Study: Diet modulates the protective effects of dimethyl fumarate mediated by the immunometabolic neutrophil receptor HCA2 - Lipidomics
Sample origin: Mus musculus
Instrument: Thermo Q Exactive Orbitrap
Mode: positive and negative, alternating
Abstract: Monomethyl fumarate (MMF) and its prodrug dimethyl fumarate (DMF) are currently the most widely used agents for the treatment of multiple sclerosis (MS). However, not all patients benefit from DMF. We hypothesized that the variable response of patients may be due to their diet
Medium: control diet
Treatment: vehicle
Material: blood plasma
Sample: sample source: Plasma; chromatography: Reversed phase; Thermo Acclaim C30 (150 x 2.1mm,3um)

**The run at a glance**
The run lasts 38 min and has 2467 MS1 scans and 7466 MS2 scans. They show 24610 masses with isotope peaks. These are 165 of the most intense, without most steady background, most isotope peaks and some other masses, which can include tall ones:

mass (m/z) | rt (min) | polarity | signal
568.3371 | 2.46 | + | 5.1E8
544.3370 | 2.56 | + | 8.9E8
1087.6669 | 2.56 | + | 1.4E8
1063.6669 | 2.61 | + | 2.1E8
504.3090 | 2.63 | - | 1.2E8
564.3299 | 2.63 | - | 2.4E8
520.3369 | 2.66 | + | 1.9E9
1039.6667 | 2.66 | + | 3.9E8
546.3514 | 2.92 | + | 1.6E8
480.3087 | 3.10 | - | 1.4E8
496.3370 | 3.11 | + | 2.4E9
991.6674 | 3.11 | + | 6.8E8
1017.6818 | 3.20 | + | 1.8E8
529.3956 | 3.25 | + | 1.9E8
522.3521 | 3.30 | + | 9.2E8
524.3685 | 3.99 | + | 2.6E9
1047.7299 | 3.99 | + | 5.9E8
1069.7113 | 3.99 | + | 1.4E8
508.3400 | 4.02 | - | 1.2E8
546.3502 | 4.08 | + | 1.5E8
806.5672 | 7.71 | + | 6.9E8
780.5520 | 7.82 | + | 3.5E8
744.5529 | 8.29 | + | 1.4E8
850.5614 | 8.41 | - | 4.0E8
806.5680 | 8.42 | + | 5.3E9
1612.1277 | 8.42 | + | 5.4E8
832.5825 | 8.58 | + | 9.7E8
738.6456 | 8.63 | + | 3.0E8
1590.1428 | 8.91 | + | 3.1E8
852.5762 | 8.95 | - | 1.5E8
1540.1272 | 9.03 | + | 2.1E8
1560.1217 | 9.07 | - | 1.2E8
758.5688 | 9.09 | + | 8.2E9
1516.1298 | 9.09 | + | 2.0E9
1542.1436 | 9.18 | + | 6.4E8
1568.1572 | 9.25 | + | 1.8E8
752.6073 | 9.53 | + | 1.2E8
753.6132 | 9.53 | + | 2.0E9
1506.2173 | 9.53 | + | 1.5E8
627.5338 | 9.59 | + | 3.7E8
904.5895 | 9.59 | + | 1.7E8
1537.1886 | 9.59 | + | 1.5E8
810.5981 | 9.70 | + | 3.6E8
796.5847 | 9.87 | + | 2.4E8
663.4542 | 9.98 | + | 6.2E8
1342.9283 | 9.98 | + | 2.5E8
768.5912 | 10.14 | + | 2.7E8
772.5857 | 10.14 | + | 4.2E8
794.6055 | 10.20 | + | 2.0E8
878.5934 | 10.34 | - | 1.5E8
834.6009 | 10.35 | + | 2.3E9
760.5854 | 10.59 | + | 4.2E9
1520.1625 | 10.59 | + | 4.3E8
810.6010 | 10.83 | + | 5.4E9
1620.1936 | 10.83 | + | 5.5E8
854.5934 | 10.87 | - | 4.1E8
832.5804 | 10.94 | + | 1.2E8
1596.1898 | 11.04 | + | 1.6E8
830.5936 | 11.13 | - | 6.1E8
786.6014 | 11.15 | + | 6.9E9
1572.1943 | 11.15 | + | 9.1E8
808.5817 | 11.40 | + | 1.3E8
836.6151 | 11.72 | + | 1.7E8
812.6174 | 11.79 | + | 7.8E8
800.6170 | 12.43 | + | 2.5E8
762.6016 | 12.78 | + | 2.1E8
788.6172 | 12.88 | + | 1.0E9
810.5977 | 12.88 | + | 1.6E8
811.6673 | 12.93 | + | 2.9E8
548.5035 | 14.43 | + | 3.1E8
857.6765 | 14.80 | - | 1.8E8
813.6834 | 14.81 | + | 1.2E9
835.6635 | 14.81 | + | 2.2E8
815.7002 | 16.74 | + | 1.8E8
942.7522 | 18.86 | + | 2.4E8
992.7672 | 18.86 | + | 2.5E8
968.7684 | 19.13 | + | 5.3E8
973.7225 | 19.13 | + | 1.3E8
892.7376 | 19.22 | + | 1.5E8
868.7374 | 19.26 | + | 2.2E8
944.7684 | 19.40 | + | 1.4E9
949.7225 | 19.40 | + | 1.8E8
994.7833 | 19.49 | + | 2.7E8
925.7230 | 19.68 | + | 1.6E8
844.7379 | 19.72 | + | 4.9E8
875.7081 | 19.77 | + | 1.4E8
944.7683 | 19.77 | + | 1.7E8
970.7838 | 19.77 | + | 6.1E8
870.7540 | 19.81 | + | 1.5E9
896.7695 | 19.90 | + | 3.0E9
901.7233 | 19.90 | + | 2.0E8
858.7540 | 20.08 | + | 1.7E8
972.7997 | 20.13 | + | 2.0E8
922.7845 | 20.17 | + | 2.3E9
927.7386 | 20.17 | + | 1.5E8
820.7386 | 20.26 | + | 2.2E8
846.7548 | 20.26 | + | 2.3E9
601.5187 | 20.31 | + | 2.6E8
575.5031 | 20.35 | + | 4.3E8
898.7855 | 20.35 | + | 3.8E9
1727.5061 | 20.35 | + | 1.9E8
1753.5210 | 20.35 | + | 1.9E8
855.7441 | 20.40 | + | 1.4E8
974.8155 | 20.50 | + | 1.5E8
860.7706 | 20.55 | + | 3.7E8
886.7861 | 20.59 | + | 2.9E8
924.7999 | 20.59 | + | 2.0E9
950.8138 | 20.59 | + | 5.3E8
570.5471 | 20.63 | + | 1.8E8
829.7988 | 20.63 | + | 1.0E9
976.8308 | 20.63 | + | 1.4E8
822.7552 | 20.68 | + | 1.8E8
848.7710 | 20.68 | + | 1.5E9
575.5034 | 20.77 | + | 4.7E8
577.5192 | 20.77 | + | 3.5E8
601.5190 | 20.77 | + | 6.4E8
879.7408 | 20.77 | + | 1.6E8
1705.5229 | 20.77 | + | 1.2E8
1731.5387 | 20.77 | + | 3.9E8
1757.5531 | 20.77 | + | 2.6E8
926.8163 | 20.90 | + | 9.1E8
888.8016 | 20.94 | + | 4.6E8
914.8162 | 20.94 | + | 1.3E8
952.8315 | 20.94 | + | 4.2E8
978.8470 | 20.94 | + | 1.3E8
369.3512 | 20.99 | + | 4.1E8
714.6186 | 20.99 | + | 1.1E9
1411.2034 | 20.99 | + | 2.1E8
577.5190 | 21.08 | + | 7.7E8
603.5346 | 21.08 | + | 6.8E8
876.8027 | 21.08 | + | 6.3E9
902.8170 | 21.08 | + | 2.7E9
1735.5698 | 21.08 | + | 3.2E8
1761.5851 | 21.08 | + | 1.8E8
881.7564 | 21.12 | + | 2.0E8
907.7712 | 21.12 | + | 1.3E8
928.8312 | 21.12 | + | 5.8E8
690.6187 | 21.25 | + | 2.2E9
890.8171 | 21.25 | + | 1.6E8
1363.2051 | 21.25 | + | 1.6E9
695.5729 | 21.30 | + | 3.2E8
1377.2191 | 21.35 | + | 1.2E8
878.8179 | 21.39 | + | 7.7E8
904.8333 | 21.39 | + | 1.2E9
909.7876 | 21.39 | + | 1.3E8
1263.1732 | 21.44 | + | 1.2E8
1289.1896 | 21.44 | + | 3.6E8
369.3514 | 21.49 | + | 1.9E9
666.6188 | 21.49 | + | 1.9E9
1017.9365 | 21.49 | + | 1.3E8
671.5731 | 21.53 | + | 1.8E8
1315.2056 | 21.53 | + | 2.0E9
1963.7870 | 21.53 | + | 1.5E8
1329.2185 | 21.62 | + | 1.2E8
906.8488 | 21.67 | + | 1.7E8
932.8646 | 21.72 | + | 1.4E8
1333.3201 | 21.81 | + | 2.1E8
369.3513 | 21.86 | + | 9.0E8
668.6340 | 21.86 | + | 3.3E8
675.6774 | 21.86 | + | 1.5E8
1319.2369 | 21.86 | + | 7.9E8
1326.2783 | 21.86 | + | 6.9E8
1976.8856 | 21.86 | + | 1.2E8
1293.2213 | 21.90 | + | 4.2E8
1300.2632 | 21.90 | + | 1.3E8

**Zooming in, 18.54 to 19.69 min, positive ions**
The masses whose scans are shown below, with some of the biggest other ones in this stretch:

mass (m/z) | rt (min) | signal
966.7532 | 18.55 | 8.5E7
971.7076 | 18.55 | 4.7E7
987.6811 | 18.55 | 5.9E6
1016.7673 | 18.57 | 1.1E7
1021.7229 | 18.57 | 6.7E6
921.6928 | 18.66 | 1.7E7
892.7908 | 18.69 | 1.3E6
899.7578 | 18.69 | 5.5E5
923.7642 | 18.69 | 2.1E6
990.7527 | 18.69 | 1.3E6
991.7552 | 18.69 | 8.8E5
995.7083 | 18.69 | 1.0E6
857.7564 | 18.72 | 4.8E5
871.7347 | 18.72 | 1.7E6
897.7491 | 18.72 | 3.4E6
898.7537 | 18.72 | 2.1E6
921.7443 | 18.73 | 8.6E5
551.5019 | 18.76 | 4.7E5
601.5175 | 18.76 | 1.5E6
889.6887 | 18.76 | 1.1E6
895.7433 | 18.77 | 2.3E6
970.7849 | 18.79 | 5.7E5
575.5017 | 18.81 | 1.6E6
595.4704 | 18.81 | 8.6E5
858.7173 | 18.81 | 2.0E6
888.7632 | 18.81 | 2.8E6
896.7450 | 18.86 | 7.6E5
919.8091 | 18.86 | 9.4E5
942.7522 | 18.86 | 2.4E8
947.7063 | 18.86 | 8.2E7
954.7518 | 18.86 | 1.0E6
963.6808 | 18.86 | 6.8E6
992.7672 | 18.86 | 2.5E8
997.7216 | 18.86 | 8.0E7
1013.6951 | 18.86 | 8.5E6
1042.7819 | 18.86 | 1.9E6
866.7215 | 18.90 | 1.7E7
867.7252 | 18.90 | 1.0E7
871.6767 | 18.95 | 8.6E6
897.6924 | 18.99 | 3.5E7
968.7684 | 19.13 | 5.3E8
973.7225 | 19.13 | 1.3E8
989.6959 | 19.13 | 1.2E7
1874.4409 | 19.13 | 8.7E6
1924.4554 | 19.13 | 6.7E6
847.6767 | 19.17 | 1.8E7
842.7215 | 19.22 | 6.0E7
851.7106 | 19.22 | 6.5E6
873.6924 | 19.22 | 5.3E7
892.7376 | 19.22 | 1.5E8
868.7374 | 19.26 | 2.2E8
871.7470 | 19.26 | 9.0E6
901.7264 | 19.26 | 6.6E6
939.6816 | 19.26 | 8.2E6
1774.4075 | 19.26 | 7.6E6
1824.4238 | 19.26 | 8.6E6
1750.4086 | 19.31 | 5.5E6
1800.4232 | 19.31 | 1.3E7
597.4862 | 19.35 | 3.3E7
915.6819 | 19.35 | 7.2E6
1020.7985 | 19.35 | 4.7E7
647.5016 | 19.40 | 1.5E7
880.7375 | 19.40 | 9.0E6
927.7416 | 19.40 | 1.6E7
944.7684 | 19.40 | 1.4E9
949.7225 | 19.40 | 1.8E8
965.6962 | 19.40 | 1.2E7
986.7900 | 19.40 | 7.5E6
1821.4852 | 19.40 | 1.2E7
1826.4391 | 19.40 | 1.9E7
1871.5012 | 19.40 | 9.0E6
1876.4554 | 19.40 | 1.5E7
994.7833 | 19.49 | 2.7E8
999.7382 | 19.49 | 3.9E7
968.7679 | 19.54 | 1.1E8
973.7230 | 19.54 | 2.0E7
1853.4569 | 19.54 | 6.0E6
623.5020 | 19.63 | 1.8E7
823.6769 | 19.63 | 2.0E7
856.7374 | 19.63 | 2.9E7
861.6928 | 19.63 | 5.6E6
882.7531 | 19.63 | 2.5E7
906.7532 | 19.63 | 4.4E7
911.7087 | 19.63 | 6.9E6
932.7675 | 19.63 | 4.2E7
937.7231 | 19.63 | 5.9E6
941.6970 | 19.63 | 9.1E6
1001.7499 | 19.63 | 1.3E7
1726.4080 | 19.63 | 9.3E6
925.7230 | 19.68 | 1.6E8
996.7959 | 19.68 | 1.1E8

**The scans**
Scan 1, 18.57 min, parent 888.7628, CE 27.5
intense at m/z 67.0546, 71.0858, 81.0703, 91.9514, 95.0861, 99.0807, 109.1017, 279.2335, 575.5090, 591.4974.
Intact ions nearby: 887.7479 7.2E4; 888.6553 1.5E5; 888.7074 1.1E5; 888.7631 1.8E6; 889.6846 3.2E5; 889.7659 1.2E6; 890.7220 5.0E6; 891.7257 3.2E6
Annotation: Ion formula probably C55H102NO7+.
Peaks:
67.0546 C5H7+
71.0858 C5H11+
81.0703 C6H9+
95.0861 C7H11+
99.0807 C6H11O+
109.1017 C8H13+
279.2335 C18H31O2+
575.5090 C37H67O4+
591.4974 C37H67O5+

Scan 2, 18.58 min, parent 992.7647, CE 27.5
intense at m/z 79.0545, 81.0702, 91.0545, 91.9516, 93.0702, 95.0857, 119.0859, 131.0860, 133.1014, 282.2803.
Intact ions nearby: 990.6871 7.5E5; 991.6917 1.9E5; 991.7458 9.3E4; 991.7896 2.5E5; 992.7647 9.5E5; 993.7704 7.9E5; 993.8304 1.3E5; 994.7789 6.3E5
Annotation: Ion formula probably C65H100NO6+. What was isolated is the M+2 isotope of that ion.

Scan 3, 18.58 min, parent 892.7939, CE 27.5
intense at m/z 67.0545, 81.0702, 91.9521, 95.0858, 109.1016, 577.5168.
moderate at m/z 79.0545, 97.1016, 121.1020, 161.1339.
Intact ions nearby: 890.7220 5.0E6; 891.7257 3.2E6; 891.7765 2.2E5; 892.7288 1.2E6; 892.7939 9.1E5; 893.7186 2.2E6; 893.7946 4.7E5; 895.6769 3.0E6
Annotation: Small ions: 161.1339 C12H17+, 121.1020 C9H13+, 109.1016 C8H13+, 97.1016 C7H13+, 95.0858 C7H11+, 81.0702 C6H9+, 79.0545 C6H7+, 67.0545 C5H7+. No formula scored well. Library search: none. The spectrum may be mixed.

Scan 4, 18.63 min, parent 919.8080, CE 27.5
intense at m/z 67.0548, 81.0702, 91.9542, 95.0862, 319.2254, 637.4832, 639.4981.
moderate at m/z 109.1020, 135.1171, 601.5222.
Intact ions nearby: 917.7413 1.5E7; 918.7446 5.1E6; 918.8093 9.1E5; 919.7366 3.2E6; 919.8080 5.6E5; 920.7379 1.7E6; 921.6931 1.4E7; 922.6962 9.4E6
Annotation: Ion formula probably C57H108NO7+. What was isolated is the M+1 isotope of that ion. The spectrum may be mixed.

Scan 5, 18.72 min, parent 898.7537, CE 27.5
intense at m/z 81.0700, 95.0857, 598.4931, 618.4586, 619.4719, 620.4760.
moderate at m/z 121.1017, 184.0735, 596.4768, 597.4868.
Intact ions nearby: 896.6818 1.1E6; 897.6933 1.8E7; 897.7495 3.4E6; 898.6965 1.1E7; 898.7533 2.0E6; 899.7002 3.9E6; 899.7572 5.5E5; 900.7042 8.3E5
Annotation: Composition C55H102NaO7+; not identified further. What was isolated is the M+1 isotope of that ion. The spectrum may be mixed.

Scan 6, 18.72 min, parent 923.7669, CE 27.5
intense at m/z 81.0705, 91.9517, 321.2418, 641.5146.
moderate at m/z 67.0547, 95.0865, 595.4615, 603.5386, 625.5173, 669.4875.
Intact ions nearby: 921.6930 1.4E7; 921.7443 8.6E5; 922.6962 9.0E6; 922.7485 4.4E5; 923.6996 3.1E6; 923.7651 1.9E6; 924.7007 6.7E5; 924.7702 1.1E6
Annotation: Ion formula probably C57H104NaO7+. The spectrum may be mixed.
Peaks:
67.0547 C5H7+
81.0705 C6H9+
95.0865 C7H11+
595.4615 C35H63O7+

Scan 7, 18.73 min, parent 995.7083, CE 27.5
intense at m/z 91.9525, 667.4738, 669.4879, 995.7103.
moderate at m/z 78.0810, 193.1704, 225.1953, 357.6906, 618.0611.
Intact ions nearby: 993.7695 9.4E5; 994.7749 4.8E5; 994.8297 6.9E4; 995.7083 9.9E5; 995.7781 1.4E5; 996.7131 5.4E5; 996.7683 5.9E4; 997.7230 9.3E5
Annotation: Ion formula probably C65H96NaO6+. Another ion of the same compound would help confirm this. Some main peaks are unassigned, so the spectrum may be mixed.

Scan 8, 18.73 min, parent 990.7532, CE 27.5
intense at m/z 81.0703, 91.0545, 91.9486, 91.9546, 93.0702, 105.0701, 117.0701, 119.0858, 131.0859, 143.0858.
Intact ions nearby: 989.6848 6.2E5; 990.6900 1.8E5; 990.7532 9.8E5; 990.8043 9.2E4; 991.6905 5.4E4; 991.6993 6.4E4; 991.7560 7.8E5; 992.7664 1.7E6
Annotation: Ion formula probably C65H100NO6+.
Peaks:
81.0703 C6H9+
91.0545 C7H7+
93.0702 C7H9+
105.0701 C8H9+
117.0701 C9H9+
119.0858 C9H11+
131.0859 C10H11+
143.0858 C11H11+

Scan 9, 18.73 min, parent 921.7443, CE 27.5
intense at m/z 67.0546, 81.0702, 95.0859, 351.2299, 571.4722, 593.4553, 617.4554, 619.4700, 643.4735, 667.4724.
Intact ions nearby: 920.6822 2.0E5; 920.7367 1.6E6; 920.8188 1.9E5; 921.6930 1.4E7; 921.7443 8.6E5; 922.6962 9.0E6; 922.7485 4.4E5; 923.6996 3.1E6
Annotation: Ion formula probably C57H100NaO7+. What was isolated is the M+2 isotope of that ion. The spectrum may be mixed.

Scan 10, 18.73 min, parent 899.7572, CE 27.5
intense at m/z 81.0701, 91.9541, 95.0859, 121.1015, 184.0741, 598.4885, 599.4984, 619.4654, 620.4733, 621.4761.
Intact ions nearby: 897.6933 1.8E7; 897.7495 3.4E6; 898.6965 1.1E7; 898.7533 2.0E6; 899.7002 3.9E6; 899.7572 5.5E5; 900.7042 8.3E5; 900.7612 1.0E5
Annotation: Small ions: 121.1015 C9H13+, 95.0859 C7H11+, 81.0701 C6H9+. No formula scored well. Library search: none. The spectrum may be mixed.

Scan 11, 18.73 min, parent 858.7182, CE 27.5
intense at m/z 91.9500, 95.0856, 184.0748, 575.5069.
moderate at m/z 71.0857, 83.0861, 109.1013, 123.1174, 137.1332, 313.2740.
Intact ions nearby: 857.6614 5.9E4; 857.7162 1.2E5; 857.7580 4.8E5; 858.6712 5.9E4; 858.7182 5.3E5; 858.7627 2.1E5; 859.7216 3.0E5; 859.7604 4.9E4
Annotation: Small ions: 137.1332 C10H17+, 123.1174 C9H15+, 109.1013 C8H13+, 95.0856 C7H11+, 83.0861 C6H11+, 71.0857 C5H11+. No formula scored well. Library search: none.

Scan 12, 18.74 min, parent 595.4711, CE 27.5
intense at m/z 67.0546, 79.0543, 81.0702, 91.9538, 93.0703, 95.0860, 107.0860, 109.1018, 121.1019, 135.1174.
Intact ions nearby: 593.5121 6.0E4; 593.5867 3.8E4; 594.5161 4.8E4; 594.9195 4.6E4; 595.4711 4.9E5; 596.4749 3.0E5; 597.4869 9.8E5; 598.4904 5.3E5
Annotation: Small ions: 135.1174 C10H15+, 121.1019 C9H13+, 109.1018 C8H13+, 107.0860 C8H11+, 95.0860 C7H11+, 93.0703 C7H9+, 81.0702 C6H9+, 79.0543 C6H7+, 67.0546 C5H7+. No formula scored well. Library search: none.

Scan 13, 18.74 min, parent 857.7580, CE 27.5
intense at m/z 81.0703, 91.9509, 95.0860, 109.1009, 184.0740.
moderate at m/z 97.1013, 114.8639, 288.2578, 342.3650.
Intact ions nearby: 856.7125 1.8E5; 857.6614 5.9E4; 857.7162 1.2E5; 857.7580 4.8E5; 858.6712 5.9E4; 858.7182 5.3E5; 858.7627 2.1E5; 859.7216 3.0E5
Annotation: Small ions: 97.1013 C7H13+, 95.0860 C7H11+, 81.0703 C6H9+. No formula scored well. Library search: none.

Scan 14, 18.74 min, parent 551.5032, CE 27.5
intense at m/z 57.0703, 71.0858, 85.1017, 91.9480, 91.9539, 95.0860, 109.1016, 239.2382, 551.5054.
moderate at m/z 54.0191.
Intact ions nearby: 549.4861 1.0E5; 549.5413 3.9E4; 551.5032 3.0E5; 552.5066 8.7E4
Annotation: Composition C35H67O4+; not identified further.
Peaks:
57.0703 C4H9+
71.0858 C5H11+
85.1017 C6H13+
95.0860 C7H11+
109.1016 C8H13+
239.2382 C16H31O+
551.5054 C35H67O4+ precursor

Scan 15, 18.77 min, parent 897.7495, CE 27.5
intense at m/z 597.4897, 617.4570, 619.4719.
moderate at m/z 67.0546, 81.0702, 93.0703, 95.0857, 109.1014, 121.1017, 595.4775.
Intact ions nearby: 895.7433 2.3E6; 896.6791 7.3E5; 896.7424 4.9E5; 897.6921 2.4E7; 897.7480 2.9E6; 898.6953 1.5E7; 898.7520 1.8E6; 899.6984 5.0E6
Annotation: Composition C55H102NaO7+; not identified further. The spectrum may be mixed.
Peaks:
67.0546 C5H7+
81.0702 C6H9+
93.0703 C7H9+
95.0857 C7H11+
109.1014 C8H13+
121.1017 C9H13+
597.4897 C37H66NaO4+

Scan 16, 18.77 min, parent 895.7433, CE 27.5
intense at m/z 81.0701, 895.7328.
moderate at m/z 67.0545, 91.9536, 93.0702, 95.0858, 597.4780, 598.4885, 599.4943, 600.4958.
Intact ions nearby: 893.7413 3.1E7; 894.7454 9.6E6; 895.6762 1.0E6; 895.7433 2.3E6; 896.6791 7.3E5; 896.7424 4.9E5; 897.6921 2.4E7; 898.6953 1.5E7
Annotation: Ion formula probably C55H100NaO7+.
Peaks:
67.0545 C5H7+
81.0701 C6H9+
93.0702 C7H9+
95.0858 C7H11+
597.4780 C35H65O7+
599.4943 C35H67O7+
895.7328 C55H100NaO7+ precursor

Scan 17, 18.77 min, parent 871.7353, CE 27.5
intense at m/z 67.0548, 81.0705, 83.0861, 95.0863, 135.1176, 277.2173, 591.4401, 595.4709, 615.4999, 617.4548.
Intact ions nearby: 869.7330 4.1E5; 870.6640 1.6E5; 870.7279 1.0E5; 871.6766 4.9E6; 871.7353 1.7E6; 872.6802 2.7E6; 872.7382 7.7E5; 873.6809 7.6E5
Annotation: Ion C53H100NaO7+, likely [M+Na]+ of C53H100O7; structure open. This scan alone may not settle the call. The spectrum may be mixed.
Peaks:
67.0548 C5H7+
81.0705 C6H9+
83.0861 C6H11+
95.0863 C7H11+
135.1176 C10H15+
277.2173 C18H29O2+
615.4999 C37H68NaO5+

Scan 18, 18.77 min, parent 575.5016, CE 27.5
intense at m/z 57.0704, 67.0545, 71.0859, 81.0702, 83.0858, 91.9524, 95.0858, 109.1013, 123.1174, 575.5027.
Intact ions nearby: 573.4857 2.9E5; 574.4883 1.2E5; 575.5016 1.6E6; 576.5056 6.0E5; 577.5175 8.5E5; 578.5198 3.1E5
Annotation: Composition C37H67O4+; not identified further.
Peaks:
57.0704 C4H9+
67.0545 C5H7+
71.0859 C5H11+
81.0702 C6H9+
83.0858 C6H11+
95.0858 C7H11+
109.1013 C8H13+
123.1174 C9H15+
575.5027 C37H67O4+ precursor

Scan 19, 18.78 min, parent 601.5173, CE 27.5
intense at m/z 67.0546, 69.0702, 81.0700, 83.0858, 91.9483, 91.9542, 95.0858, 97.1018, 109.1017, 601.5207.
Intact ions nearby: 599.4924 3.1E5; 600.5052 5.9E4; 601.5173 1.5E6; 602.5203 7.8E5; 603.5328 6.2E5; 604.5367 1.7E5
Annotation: Ion C39H69O4+, likely [M+H-H2O]+ of C39H70O5; structure open. Likely class: Glycerolipids.
Peaks:
67.0546 C5H7+
69.0702 C5H9+
81.0700 C6H9+
83.0858 C6H11+
95.0858 C7H11+
97.1018 C7H13+
109.1017 C8H13+
601.5207 C39H69O4+ precursor

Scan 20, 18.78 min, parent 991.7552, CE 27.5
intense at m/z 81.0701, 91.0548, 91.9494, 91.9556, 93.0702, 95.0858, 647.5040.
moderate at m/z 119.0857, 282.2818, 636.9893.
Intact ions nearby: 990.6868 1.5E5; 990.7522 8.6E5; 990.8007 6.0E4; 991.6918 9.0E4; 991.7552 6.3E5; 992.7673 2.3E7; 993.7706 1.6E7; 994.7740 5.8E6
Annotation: Ion formula probably C65H100NO6+. What was isolated is the M+1 isotope of that ion.

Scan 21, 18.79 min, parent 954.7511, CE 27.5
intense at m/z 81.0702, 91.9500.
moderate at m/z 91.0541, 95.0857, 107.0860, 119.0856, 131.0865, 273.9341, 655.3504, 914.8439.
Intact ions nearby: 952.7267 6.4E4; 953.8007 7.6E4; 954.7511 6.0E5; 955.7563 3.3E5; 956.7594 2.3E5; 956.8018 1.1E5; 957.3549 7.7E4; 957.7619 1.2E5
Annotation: Ion formula probably C62H100NO6+. Some main peaks are unassigned, so the spectrum may be mixed.

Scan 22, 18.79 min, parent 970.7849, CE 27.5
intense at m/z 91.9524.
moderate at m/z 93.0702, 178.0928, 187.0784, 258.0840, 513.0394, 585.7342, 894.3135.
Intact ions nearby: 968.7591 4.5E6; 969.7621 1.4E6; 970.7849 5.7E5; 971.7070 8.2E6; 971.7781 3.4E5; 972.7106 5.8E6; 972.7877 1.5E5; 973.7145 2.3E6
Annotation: Ion formula probably C63H104NO6+. Some main peaks are unassigned, so the spectrum may be mixed.

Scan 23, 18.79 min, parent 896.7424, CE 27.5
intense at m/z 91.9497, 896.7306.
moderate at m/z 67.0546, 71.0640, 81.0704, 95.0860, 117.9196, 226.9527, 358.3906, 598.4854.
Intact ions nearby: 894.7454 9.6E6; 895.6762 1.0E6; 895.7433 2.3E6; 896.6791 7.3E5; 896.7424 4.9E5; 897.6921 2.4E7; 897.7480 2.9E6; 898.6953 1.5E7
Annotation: Ion formula probably C55H100NaO7+. What was isolated is the M+1 isotope of that ion. The spectrum may be mixed.

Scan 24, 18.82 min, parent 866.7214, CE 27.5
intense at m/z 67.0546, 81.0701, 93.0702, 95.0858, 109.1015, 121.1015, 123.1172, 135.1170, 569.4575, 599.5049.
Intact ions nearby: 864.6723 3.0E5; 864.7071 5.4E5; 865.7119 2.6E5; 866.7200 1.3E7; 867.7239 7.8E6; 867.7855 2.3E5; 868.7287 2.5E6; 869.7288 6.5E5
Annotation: Level 3: TG 52:7 | C55H92O6 | [M+NH4]+. Only the total of carbons and double bonds is known.
Peaks:
67.0546 C5H7+
81.0701 C6H9+
93.0702 C7H9+
95.0858 C7H11+
109.1015 C8H13+
121.1015 C9H13+
123.1172 C9H15+
135.1170 C10H15+
569.4575 C37H61O4+
599.5049 C39H67O4+

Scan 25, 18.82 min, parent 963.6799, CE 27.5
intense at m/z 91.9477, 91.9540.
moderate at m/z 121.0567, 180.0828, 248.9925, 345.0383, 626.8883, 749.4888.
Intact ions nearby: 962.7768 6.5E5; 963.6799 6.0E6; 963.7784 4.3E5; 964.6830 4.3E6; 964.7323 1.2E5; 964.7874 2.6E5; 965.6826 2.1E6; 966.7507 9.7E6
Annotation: Ion formula probably C61H96KO6+. Another ion of the same compound would help confirm this. Some main peaks are unassigned, so the spectrum may be mixed.

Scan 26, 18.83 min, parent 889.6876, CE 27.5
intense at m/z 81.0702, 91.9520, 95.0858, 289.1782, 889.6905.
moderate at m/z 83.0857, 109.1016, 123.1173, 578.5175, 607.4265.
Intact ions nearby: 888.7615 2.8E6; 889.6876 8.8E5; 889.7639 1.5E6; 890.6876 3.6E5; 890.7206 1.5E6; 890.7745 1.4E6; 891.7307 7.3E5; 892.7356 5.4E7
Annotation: Ion formula probably C55H94NaO7+. The spectrum may be mixed.
Peaks:
81.0702 C6H9+
83.0857 C6H11+
95.0858 C7H11+
109.1016 C8H13+
123.1173 C9H15+
289.1782 C16H26NaO3+
889.6905 C55H94NaO7+ precursor

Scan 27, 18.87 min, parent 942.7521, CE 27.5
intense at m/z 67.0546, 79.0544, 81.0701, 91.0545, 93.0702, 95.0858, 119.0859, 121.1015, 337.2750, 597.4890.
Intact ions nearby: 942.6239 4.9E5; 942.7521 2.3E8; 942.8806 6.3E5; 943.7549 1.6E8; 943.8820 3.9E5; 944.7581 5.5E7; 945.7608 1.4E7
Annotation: Comes out with scan 25, and together they fit one molecule, C61H96O6, as [M+K]+ there and [M+NH4]+ here. [M+NH4]+ of TG 58:11, C61H96O6 (rule-based lipid annotation). Only the total of carbons and double bonds is known.
Peaks:
67.0546 C5H7+
79.0544 C6H7+
81.0701 C6H9+
91.0545 C7H7+
93.0702 C7H9+
95.0858 C7H11+
119.0859 C9H11+
121.1015 C9H13+
337.2750 C21H37O3+
597.4890 C39H65O4+

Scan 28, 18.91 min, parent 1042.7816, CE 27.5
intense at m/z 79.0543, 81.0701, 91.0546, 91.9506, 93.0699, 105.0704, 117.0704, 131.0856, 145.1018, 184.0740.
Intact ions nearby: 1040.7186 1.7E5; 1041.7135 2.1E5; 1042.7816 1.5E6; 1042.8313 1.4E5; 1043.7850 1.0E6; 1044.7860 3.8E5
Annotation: Small ions: 145.1018 C11H13+, 131.0856 C10H11+, 117.0704 C9H9+, 105.0704 C8H9+, 93.0699 C7H9+, 91.0546 C7H7+, 81.0701 C6H9+, 79.0543 C6H7+. Possible markers: 91.0546 (benzyl or tropylium). No formula scored well. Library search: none.

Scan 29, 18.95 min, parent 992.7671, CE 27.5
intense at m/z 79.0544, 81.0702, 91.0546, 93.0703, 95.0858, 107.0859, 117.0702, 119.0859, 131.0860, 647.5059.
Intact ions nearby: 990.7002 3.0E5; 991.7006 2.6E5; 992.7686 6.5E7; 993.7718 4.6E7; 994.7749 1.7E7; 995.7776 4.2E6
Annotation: Ion C65H102NO6+, likely [M+NH4]+ of C65H98O6; structure open. Likely class: Glycerolipids.
Peaks:
79.0544 C6H7+
81.0702 C6H9+
91.0546 C7H7+
93.0703 C7H9+
95.0858 C7H11+
107.0859 C8H11+
117.0702 C9H9+
119.0859 C9H11+
131.0860 C10H11+
647.5059 C43H67O4+

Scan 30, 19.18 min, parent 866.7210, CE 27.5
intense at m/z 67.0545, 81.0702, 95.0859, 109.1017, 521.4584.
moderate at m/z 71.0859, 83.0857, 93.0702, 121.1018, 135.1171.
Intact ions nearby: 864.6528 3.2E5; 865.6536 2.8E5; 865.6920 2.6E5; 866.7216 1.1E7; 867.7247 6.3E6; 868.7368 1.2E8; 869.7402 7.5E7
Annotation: Lipid: TG 52:7 (C55H92O6, [M+NH4]+). Sum composition; the individual chains are not resolved.
Peaks:
67.0545 C5H7+
71.0859 C5H11+
81.0702 C6H9+
83.0857 C6H11+
93.0702 C7H9+
95.0859 C7H11+
109.1017 C8H13+
121.1018 C9H13+
135.1171 C10H15+
521.4584 C33H61O4+

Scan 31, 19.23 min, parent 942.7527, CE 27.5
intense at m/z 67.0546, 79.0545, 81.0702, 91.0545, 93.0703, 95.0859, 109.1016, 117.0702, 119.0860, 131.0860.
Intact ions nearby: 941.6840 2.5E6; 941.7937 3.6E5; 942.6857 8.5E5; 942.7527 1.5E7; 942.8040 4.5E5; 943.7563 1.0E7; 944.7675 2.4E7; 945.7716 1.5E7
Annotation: This mass peaks at the same time as that of scan 25, and the two masses fit one molecule, C61H96O6, as [M+K]+ there and [M+NH4]+ here. That would make the ion C61H100NO6+.
Peaks:
67.0546 C5H7+
79.0545 C6H7+
81.0702 C6H9+
91.0545 C7H7+
93.0703 C7H9+
95.0859 C7H11+
109.1016 C8H13+
117.0702 C9H9+
119.0860 C9H11+
131.0860 C10H11+

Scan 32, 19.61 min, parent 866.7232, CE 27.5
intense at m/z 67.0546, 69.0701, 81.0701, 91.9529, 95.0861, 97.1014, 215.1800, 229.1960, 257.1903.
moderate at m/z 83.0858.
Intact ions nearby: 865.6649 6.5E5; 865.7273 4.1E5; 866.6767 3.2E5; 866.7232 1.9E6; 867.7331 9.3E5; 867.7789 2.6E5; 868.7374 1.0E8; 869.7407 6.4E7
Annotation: Composition C53H97NNaO6+; not identified further. Another ion of the same compound would help confirm this.
Peaks:
67.0546 C5H7+
69.0701 C5H9+
81.0701 C6H9+
83.0858 C6H11+
95.0861 C7H11+
97.1014 C7H13+
215.1800 C16H23+
229.1960 C17H25+

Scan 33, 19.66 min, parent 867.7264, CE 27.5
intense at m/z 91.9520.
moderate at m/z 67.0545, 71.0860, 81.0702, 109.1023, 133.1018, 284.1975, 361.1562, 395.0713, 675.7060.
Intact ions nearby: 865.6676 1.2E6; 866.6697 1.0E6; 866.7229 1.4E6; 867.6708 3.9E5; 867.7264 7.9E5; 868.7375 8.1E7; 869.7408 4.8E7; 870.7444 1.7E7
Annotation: Ion formula probably C55H96NO6+. What was isolated is the M+1 isotope of that ion.

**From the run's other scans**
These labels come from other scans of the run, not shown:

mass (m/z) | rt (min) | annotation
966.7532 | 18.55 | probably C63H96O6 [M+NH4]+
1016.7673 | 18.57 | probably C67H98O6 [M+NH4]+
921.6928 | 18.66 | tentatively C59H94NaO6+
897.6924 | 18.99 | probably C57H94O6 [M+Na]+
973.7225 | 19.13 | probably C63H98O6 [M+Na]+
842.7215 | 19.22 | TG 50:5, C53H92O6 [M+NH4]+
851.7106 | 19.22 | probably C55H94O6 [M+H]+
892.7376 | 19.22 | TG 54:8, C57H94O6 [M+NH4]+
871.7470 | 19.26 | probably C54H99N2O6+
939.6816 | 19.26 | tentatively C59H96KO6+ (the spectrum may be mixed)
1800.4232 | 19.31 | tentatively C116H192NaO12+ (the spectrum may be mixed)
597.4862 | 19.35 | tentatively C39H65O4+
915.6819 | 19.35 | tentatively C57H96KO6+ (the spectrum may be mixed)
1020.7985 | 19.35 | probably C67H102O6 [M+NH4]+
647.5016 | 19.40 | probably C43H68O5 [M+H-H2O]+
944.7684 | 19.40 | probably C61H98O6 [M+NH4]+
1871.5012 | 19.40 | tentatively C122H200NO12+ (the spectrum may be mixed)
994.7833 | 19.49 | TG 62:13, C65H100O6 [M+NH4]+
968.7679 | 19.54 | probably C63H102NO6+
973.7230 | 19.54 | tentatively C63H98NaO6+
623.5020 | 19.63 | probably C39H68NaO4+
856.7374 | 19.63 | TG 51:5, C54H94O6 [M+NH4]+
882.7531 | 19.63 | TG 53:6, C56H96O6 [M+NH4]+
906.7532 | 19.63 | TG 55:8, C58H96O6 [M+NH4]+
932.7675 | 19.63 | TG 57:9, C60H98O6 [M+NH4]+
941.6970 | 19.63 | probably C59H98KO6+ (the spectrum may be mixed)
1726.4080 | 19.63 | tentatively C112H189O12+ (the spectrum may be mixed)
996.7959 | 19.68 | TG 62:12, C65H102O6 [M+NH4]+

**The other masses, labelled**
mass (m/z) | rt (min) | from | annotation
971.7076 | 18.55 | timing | probably [M+Na]+ of the molecule that gives 966.7532 (C63H96O6)
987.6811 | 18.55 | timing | probably [M+K]+ of the molecule that gives 966.7532 (C63H96O6)
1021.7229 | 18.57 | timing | probably [M+Na]+ of the molecule that gives 1016.7673 (C67H98O6)
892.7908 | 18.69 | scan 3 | unlabelled
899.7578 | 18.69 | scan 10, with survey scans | probably an isotope peak of 897.7491
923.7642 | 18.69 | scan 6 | tentatively C57H104NaO7+ (the spectrum may be mixed)
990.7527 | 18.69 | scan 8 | tentatively C65H100NO6+
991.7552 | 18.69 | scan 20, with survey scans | probably an isotope peak of 990.7527
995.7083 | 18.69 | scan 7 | tentatively C65H96NaO6+ (the spectrum may be mixed)
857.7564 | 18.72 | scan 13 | unlabelled
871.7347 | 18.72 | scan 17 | probably C53H100O7 [M+Na]+ (the spectrum may be mixed)
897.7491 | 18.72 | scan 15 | C55H102NaO7+ (the spectrum may be mixed)
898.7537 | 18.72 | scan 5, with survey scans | probably an isotope peak of 897.7491
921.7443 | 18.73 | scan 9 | perhaps an isotope peak of C57H100NaO7+
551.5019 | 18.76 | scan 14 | C35H67O4+
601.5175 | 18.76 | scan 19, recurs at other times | probably C39H70O5 [M+H-H2O]+ (perhaps background, or a peak's tail)
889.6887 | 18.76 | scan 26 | tentatively C55H94NaO7+ (the spectrum may be mixed)
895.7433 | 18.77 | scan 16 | tentatively C55H100NaO7+
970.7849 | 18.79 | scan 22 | tentatively C63H104NO6+ (the spectrum may be mixed)
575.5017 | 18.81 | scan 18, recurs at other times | C37H67O4+ (perhaps background, or a peak's tail)
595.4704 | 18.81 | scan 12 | unlabelled
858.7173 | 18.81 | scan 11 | unlabelled
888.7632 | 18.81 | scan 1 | tentatively C55H102NO7+
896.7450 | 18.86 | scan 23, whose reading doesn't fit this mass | unlabelled
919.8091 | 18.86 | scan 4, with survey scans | probably an isotope peak of 918.8079
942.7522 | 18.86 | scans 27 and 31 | TG 58:11, C61H96O6 [M+NH4]+
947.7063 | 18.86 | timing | probably [M+Na]+ of the molecule that gives 942.7522 (TG 58:11)
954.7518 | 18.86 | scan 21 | tentatively C62H100NO6+ (the spectrum may be mixed)
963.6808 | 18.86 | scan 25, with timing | probably [M+K]+ of the molecule that gives 942.7522 (TG 58:11)
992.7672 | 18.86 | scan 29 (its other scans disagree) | probably C65H98O6 [M+NH4]+
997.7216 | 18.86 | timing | probably [M+Na]+ of the molecule that gives 992.7672 (C65H98O6)
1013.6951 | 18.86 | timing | probably [M+K]+ of the molecule that gives 992.7672 (C65H98O6)
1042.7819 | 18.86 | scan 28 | unlabelled
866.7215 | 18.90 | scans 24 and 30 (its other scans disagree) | TG 52:7, C55H92O6 [M+NH4]+
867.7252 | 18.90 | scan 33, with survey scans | probably an isotope peak of 866.7215
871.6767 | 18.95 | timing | probably [M+Na]+ of the molecule that gives 866.7215 (TG 52:7)
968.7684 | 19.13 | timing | probably [M+NH4]+ of the molecule that gives 973.7225 (C63H98O6)
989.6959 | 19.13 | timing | probably [M+K]+ of the molecule that gives 973.7225 (C63H98O6)
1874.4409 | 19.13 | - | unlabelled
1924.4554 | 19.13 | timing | probably [2M+Na]+ of the molecule that gives 973.7225 (C63H98O6)
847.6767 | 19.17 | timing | probably [M+Na]+ of the molecule that gives 842.7215 (TG 50:5)
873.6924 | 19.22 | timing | probably [M+Na]+ of the molecule that gives 851.7106 (C55H94O6)
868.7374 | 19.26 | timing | probably [M+NH4]+ of the molecule that gives 851.7106 (C55H94O6)
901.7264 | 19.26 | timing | probably [M+H]+ of the molecule that gives 939.6816 (tentatively C59H96O6)
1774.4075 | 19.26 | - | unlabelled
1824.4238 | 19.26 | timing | probably [2M+Na]+ of the molecule that gives 939.6816 (tentatively C59H96O6)
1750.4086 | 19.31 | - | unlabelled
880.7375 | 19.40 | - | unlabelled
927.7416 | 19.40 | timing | probably [M+H]+ of the molecule that gives 944.7684 (C61H98O6)
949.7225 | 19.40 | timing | probably [M+Na]+ of the molecule that gives 944.7684 (C61H98O6)
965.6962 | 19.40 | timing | probably [M+K]+ of the molecule that gives 944.7684 (C61H98O6)
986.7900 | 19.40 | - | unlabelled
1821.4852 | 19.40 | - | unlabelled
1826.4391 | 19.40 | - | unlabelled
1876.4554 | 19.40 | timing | probably [2M+Na]+ of the molecule that gives 944.7684 (C61H98O6)
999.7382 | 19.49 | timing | probably [M+Na]+ of the molecule that gives 994.7833 (TG 62:13)
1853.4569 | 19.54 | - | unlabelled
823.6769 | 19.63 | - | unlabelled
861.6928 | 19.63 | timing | probably [M+Na]+ of the molecule that gives 856.7374 (TG 51:5)
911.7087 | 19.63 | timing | probably [M+Na]+ of the molecule that gives 906.7532 (TG 55:8)
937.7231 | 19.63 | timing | probably [M+Na]+ of the molecule that gives 932.7675 (TG 57:9)
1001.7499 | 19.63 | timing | probably [M+Na]+ of the molecule that gives 996.7959 (TG 62:12)
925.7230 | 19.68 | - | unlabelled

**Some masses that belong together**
- At 18.55 min, 3 masses probably come from one molecule, C63H96O6: 966.7532 [M+NH4]+, 971.7076 [M+Na]+ and 987.6811 [M+K]+.
- At 18.57 min, 2 masses probably come from one molecule, C67H98O6: 1016.7673 [M+NH4]+ and 1021.7229 [M+Na]+.
- At 18.86 min, 3 masses probably come from one molecule, TG 58:11 (C61H96O6): 942.7522 [M+NH4]+, 947.7063 [M+Na]+ and 963.6808 [M+K]+.
- At 18.86 min, 3 masses probably come from one molecule, C65H98O6: 992.7672 [M+NH4]+, 997.7216 [M+Na]+ and 1013.6951 [M+K]+.
- At 18.90 min, 2 masses probably come from one molecule, TG 52:7 (C55H92O6): 866.7215 [M+NH4]+ and 871.6767 [M+Na]+.
- At 19.13 min, 4 masses probably come from one molecule, C63H98O6: 973.7225 [M+Na]+, 968.7684 [M+NH4]+, 989.6959 [M+K]+ and 1924.4554 [2M+Na]+.
- At 19.22 min, 2 masses probably come from one molecule, TG 50:5 (C53H92O6): 842.7215 [M+NH4]+ and 847.6767 [M+Na]+.
- At 19.22 min, 3 masses probably come from one molecule, C55H94O6: 851.7106 [M+H]+, 873.6924 [M+Na]+ and 868.7374 [M+NH4]+.
- At 19.26 min, 3 masses probably come from one molecule, C59H96O6: 939.6816 [M+K]+, 901.7264 [M+H]+ and 1824.4238 [2M+Na]+.
- At 19.40 min, 5 masses probably come from one molecule, C61H98O6: 944.7684 [M+NH4]+, 927.7416 [M+H]+, 949.7225 [M+Na]+, 965.6962 [M+K]+ and 1876.4554 [2M+Na]+.
- At 19.49 min, 2 masses probably come from one molecule, TG 62:13 (C65H100O6): 994.7833 [M+NH4]+ and 999.7382 [M+Na]+.
- At 19.63 min, 2 masses probably come from one molecule, TG 55:8 (C58H96O6): 906.7532 [M+NH4]+ and 911.7087 [M+Na]+.
- At 19.63 min, 2 masses probably come from one molecule, TG 57:9 (C60H98O6): 932.7675 [M+NH4]+ and 937.7231 [M+Na]+.
- At 19.63 min, 2 masses probably come from one molecule, TG 51:5 (C54H94O6): 856.7374 [M+NH4]+ and 861.6928 [M+Na]+.
- At 19.68 min, 2 masses probably come from one molecule, TG 62:12 (C65H102O6): 996.7959 [M+NH4]+ and 1001.7499 [M+Na]+.